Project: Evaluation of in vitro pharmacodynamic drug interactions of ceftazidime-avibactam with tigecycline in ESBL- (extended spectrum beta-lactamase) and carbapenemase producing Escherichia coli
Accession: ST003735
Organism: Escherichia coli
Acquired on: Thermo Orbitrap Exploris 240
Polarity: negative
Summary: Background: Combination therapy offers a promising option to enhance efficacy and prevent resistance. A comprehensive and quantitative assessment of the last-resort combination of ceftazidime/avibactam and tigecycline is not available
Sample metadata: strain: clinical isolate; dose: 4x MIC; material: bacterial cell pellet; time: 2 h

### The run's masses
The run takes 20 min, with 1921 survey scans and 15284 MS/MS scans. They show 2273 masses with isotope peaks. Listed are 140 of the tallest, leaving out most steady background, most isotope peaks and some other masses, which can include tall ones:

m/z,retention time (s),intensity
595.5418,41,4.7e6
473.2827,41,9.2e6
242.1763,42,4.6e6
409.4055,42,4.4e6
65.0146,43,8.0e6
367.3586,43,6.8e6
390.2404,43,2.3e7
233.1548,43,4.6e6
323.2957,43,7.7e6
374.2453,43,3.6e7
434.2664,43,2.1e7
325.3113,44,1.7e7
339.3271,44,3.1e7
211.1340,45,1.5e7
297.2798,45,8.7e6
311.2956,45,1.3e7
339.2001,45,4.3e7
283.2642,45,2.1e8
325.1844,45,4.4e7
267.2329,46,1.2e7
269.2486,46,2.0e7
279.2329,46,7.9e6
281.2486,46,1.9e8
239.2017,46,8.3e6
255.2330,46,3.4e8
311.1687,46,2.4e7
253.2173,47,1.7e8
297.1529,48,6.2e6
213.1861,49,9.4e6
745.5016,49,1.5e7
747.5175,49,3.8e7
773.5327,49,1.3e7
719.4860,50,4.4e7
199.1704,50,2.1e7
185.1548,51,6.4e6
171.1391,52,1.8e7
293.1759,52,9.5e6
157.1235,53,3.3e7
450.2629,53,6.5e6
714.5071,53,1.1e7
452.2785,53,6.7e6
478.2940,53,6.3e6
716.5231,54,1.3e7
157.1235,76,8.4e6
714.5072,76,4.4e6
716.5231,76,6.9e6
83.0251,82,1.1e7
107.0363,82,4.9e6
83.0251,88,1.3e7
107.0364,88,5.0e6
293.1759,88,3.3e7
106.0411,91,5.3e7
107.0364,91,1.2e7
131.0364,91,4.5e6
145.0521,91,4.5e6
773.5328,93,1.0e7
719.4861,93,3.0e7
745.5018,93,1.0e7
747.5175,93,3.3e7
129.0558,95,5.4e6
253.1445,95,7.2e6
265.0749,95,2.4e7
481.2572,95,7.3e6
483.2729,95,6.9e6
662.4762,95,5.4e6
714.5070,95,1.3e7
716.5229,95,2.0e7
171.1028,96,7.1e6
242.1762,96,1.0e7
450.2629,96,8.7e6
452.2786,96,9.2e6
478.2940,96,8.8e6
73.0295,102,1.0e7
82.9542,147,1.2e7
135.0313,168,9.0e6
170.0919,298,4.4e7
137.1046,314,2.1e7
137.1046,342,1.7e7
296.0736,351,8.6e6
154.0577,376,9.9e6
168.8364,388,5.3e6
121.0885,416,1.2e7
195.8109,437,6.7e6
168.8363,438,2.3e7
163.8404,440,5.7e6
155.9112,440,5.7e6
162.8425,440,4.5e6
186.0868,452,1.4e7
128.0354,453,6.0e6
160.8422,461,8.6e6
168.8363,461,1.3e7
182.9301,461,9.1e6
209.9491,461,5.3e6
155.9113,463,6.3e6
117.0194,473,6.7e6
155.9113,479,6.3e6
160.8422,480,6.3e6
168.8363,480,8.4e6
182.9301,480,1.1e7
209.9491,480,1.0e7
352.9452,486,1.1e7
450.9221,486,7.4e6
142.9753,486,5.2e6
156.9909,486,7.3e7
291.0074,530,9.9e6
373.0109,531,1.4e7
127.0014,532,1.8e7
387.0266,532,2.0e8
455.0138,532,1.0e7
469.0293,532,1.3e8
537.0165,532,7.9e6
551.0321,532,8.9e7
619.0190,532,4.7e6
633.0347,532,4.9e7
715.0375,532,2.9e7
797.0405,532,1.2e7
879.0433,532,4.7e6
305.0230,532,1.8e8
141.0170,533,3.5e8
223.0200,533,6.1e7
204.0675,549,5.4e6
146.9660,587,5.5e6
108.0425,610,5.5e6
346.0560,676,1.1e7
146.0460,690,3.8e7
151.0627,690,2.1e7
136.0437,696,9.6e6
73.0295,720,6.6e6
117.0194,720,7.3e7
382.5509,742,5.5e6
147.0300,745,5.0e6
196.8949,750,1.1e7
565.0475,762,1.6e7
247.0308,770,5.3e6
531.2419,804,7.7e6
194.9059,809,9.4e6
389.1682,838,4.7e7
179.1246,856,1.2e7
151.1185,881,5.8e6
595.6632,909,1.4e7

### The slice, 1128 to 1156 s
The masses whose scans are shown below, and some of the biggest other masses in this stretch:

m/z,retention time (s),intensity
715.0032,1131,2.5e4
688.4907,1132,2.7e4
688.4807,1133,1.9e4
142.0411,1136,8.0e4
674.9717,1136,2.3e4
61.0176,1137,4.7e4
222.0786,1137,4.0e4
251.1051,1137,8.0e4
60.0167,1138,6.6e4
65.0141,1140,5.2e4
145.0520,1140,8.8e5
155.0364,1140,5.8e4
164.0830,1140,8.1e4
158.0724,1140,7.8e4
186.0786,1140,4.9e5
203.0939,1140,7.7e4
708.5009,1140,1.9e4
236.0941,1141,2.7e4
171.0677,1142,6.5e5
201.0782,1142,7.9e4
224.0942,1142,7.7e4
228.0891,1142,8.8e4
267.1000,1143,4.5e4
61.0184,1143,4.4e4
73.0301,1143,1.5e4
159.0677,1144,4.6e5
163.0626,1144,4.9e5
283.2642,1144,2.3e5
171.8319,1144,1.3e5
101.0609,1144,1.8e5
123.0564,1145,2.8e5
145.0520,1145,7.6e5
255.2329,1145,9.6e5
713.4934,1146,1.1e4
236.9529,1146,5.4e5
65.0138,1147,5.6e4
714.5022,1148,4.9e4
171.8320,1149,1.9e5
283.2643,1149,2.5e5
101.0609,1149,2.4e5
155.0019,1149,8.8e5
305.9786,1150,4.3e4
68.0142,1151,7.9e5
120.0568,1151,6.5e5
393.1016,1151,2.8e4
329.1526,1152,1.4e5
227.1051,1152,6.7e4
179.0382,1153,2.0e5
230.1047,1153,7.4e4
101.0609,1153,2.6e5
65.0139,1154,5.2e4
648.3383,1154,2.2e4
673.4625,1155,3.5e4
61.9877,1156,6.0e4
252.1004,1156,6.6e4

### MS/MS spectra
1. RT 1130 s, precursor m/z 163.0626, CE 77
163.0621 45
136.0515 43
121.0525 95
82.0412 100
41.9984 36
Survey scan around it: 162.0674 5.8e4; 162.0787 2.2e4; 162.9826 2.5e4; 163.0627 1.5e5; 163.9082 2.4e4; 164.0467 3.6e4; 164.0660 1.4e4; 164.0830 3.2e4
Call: C7H7N4O-; most likely C7H8N4O as [M-H]-. No structure assigned.
Fragment ions: 41.9984 CNO-; 82.0412 C3H4N3-; 121.0525 C5H5N4-; 136.0515 C6H6N3O-; 163.0621 C7H7N4O- precursor

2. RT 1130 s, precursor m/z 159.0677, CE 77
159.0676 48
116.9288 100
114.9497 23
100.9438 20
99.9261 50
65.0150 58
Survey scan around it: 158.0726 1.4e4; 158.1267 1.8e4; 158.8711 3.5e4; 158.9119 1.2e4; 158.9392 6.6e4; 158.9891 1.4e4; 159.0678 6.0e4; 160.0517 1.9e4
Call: Composition C8H7N4-; not identified further. A better scan would help confirm this. Much of the strong signal is not assigned to this ion. The spectrum may be mixed.

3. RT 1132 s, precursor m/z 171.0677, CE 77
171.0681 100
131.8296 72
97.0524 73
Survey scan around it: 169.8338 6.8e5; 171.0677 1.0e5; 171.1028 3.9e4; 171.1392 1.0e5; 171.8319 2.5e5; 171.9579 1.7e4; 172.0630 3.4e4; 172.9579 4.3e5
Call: Composition C9H7N4-; not identified further. A better scan would help confirm this. The spectrum may be mixed.

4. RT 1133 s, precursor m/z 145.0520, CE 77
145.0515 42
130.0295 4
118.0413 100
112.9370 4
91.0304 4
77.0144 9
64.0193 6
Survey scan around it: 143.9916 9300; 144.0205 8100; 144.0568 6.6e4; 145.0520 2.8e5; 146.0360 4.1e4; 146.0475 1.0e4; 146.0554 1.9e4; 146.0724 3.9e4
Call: C7H5N4-; most likely C7H6N4 as [M-H]-. No structure assigned. A better scan would help confirm this.
Fragment ions: 64.0193 C4H2N-; 77.0144 C4HN2-; 118.0413 C6H4N3-; 145.0515 C7H5N4- precursor

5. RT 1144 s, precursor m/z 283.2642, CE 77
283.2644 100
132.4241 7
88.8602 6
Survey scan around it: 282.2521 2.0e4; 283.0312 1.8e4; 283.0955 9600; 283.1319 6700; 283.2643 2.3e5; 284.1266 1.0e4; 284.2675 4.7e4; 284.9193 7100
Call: Composition C18H35O2-; not identified further. A better scan would help confirm this.

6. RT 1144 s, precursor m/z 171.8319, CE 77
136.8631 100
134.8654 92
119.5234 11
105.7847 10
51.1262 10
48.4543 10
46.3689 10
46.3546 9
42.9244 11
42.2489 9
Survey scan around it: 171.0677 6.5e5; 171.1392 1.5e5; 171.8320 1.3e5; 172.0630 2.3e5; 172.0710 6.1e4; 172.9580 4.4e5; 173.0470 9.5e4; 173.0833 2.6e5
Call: Reads as inorganic or metal-containing ion. A better scan would help confirm this. The spectrum may be mixed.

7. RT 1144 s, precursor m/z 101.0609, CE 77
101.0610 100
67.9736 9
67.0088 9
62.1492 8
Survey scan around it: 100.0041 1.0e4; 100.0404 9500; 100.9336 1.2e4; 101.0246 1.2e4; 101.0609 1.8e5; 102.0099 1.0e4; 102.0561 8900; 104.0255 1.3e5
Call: Ion formula probably C5H9O2-. A better scan would help confirm this.

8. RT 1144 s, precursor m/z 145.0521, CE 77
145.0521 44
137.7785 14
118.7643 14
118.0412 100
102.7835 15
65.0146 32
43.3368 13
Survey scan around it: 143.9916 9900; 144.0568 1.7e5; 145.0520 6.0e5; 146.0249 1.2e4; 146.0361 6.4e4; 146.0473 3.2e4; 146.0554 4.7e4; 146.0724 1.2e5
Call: C7H5N4-; most likely C7H6N4 as [M-H]-. No structure assigned.
Fragment ions: 65.0146 C3HN2-; 118.0412 C6H4N3-; 145.0521 C7H5N4- precursor

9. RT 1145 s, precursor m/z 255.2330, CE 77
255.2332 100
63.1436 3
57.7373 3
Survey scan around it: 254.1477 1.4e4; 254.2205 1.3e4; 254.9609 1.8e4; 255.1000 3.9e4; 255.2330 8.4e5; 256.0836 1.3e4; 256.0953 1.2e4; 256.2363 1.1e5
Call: Ion formula probably C16H31O2-. A better scan would help confirm this.

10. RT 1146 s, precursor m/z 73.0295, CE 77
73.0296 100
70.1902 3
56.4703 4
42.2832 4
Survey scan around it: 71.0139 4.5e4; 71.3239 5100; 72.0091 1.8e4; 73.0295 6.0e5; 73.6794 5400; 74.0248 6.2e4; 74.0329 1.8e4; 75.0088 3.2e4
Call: Ion formula probably C3H5O2-. A better scan would help confirm this.

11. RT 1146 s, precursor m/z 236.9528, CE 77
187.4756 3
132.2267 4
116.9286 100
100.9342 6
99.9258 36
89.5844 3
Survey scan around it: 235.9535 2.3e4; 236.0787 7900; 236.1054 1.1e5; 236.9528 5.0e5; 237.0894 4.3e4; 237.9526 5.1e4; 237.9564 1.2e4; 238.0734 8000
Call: Reads as inorganic or metal-containing ion. A better scan would help confirm this.

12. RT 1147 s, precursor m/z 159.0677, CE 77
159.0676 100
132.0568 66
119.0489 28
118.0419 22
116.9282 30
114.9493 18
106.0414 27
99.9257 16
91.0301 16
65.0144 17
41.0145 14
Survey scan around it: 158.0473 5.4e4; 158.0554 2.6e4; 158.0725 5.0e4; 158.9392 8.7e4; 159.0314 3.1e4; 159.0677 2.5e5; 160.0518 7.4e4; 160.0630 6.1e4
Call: C8H7N4-; most likely C8H8N4 as [M-H]-. No structure assigned.
Fragment ions: 65.0144 C3HN2-; 91.0301 C5H3N2-; 106.0414 C5H4N3-; 118.0419 C6H4N3-; 119.0489 C6H5N3-•; 132.0568 C7H6N3-; 159.0676 C8H7N4- precursor

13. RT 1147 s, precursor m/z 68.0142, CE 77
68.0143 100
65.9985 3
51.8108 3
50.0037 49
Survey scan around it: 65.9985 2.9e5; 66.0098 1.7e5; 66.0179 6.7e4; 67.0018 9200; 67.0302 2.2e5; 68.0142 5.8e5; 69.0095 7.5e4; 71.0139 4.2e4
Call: C3H2NO-; most likely C3H3NO as [M-H]-. No structure assigned. A better scan would help confirm this.
Fragment ions: 50.0037 C3N-; 68.0143 C3H2NO- precursor

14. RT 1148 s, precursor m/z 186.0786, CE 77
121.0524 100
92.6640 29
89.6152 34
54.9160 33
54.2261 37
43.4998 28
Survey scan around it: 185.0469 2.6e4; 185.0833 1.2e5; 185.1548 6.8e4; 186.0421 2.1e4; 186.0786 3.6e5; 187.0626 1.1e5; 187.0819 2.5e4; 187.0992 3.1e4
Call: Composition C9H8N5-; not identified further. A better scan would help confirm this. Much of the strong signal is not assigned to this ion.

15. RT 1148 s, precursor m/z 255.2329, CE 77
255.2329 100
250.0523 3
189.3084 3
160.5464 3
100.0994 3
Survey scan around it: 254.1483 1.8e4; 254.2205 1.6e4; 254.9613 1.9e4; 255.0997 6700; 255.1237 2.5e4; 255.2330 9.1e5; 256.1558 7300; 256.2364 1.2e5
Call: Composition C16H31O2-; not identified further. A better scan would help confirm this.

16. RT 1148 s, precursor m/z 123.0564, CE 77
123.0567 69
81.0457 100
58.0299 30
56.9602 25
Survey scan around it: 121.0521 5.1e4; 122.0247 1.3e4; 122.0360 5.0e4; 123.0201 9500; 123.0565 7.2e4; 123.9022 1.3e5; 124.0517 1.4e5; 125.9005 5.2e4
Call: C6H7N2O-; most likely C6H8N2O as [M-H]-. No structure assigned.
Ranked candidates for C6H8N2O [M-H]-: 0.14 1-(5-imino-2H-pyrrol-1-yl)ethanone, CC(=O)N1CC=CC1=N; 0.86 none of these
Fragment ions: 58.0299 C2H4NO-; 81.0457 C4H5N2-; 123.0567 C6H7N2O- precursor

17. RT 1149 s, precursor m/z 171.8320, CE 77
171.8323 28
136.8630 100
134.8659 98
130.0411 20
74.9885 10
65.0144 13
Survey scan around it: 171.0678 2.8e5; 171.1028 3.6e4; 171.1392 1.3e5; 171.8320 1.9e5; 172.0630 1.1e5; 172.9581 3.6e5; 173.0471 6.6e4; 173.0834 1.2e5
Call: Reads as inorganic or metal-containing ion. A better scan would help confirm this.

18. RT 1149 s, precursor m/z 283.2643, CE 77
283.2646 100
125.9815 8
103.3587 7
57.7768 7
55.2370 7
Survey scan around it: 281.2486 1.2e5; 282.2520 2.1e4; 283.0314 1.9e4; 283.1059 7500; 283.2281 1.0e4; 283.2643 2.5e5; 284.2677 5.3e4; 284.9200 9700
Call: Composition C18H35O2-; not identified further. A better scan would help confirm this.

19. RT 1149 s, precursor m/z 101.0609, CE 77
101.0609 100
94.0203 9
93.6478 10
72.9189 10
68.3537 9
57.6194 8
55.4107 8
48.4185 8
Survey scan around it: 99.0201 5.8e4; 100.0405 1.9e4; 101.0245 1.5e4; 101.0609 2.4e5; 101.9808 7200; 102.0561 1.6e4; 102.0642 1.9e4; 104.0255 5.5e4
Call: Composition C5H9O2-; not identified further. A better scan would help confirm this.

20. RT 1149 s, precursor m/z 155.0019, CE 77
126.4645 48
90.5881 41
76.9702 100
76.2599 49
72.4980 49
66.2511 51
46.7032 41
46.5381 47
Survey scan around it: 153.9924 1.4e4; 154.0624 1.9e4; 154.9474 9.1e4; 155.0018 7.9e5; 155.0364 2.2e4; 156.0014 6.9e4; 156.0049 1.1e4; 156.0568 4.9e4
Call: Composition C3H7O5S-; not identified further. A better scan would help confirm this.

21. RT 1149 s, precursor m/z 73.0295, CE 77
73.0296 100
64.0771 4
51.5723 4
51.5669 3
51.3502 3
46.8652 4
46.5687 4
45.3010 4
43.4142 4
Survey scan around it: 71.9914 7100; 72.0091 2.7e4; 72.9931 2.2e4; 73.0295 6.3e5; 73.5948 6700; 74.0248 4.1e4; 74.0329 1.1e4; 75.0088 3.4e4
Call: Ion formula probably C3H5O2-. A better scan would help confirm this.

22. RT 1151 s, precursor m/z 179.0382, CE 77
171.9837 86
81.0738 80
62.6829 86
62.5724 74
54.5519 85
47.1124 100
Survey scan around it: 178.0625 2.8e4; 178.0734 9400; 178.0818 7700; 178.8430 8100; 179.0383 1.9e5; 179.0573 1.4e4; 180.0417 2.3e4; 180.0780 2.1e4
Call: Ion formula probably C6H11O4S-. A better scan would help confirm this. Much of the strong signal is not assigned to this ion.

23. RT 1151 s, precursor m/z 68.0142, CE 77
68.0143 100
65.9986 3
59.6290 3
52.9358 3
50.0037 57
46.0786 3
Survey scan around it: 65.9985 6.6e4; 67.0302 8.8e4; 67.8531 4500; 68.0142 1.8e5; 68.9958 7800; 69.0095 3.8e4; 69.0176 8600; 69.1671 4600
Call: C3H2NO-; most likely C3H3NO as [M-H]-. No structure assigned.
Ranked candidates for C3H3NO [M-H]-: 0.21 Propiolamide, C#CC(N)=O; 0.18 2-aminocycloprop-2-en-1-one, Nc1cc1=O; 0.06 3-iminoprop-2-enal, N=C=CC=O; 0.55 none of these
Fragment ions: 50.0037 C3N-; 68.0143 C3H2NO- precursor

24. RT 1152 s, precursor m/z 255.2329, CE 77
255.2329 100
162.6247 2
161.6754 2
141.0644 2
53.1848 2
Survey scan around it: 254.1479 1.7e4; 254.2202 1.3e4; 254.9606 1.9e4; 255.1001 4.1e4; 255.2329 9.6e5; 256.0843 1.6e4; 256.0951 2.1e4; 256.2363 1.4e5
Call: Composition C16H31O2-; not identified further. A better scan would help confirm this.

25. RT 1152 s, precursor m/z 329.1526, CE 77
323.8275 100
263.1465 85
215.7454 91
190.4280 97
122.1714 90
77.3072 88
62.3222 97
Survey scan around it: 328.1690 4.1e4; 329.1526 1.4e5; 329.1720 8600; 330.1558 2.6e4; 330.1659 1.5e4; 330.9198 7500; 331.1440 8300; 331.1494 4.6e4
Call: Ion formula probably C17H26ClO4-. A better scan would help confirm this. Much of the strong signal is not assigned to this ion.

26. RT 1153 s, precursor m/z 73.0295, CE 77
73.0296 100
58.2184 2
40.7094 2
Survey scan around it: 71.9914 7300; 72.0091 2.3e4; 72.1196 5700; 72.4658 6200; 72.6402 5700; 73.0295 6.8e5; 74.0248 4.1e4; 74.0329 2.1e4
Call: Composition C3H5O2-; not identified further. A better scan would help confirm this.

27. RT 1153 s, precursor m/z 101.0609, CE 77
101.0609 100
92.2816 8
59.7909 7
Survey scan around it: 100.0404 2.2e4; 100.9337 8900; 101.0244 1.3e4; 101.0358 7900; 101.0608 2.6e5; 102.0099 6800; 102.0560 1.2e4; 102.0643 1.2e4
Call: Composition C5H9O2-; not identified further. A better scan would help confirm this.

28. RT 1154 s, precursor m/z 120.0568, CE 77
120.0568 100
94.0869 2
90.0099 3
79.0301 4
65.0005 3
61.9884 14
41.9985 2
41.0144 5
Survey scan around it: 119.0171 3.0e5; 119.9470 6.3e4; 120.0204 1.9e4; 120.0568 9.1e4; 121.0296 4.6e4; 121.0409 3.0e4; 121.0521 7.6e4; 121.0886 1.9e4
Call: Composition C6H6N3-; not identified further. The spectrum may be mixed.

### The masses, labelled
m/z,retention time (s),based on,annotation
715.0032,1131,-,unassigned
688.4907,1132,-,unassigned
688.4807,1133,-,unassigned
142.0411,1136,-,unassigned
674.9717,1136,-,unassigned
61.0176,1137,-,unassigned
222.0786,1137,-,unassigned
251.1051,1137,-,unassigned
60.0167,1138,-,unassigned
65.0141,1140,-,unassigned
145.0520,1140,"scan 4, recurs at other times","probably C7H6N4 [M-H]- (perhaps background, or a peak's tail)"
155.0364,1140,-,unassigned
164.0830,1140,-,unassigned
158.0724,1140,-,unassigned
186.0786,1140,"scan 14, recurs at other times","probably C9H8N5- (the spectrum may be mixed) (perhaps background, or a peak's tail)"
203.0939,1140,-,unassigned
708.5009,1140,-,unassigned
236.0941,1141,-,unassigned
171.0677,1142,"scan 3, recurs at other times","probably C9H7N4- (the spectrum may be mixed) (perhaps background, or a peak's tail)"
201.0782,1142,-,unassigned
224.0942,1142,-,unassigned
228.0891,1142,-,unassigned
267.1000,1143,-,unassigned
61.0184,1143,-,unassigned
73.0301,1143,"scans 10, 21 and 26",tentatively C3H5O2-
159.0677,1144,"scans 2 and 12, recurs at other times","probably C8H8N4 [M-H]- (perhaps background, or a peak's tail)"
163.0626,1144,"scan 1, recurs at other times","probably C7H8N4O [M-H]- (perhaps background, or a peak's tail)"
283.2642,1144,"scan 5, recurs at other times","probably C18H35O2- (perhaps background, or a peak's tail)"
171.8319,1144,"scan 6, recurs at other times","probably an inorganic or metal-containing ion (perhaps background, or a peak's tail)"
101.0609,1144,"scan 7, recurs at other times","tentatively C5H9O2- (perhaps background, or a peak's tail)"
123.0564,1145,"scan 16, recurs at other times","probably C6H8N2O [M-H]- (perhaps background, or a peak's tail)"
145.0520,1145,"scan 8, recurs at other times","probably C7H6N4 [M-H]- (perhaps background, or a peak's tail)"
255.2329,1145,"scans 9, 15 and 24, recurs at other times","tentatively C16H31O2- (perhaps background, or a peak's tail)"
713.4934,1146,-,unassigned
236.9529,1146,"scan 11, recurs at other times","probably an inorganic or metal-containing ion (perhaps background, or a peak's tail)"
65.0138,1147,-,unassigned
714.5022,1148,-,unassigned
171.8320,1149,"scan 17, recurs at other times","probably an inorganic or metal-containing ion (perhaps background, or a peak's tail)"
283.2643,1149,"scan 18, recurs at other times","probably C18H35O2- (perhaps background, or a peak's tail)"
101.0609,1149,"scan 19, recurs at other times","probably C5H9O2- (perhaps background, or a peak's tail)"
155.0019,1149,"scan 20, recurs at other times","probably C3H7O5S- (perhaps background, or a peak's tail)"
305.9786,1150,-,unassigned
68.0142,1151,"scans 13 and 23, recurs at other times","probably C3H3NO [M-H]- (perhaps background, or a peak's tail)"
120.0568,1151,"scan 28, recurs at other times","probably C6H6N3- (the spectrum may be mixed) (perhaps background, or a peak's tail)"
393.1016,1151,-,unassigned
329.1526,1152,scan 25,tentatively C17H26ClO4- (the spectrum may be mixed)
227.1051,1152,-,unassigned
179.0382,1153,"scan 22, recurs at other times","tentatively C6H11O4S- (the spectrum may be mixed) (perhaps background, or a peak's tail)"
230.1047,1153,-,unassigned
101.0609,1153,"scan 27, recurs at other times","probably C5H9O2- (perhaps background, or a peak's tail)"
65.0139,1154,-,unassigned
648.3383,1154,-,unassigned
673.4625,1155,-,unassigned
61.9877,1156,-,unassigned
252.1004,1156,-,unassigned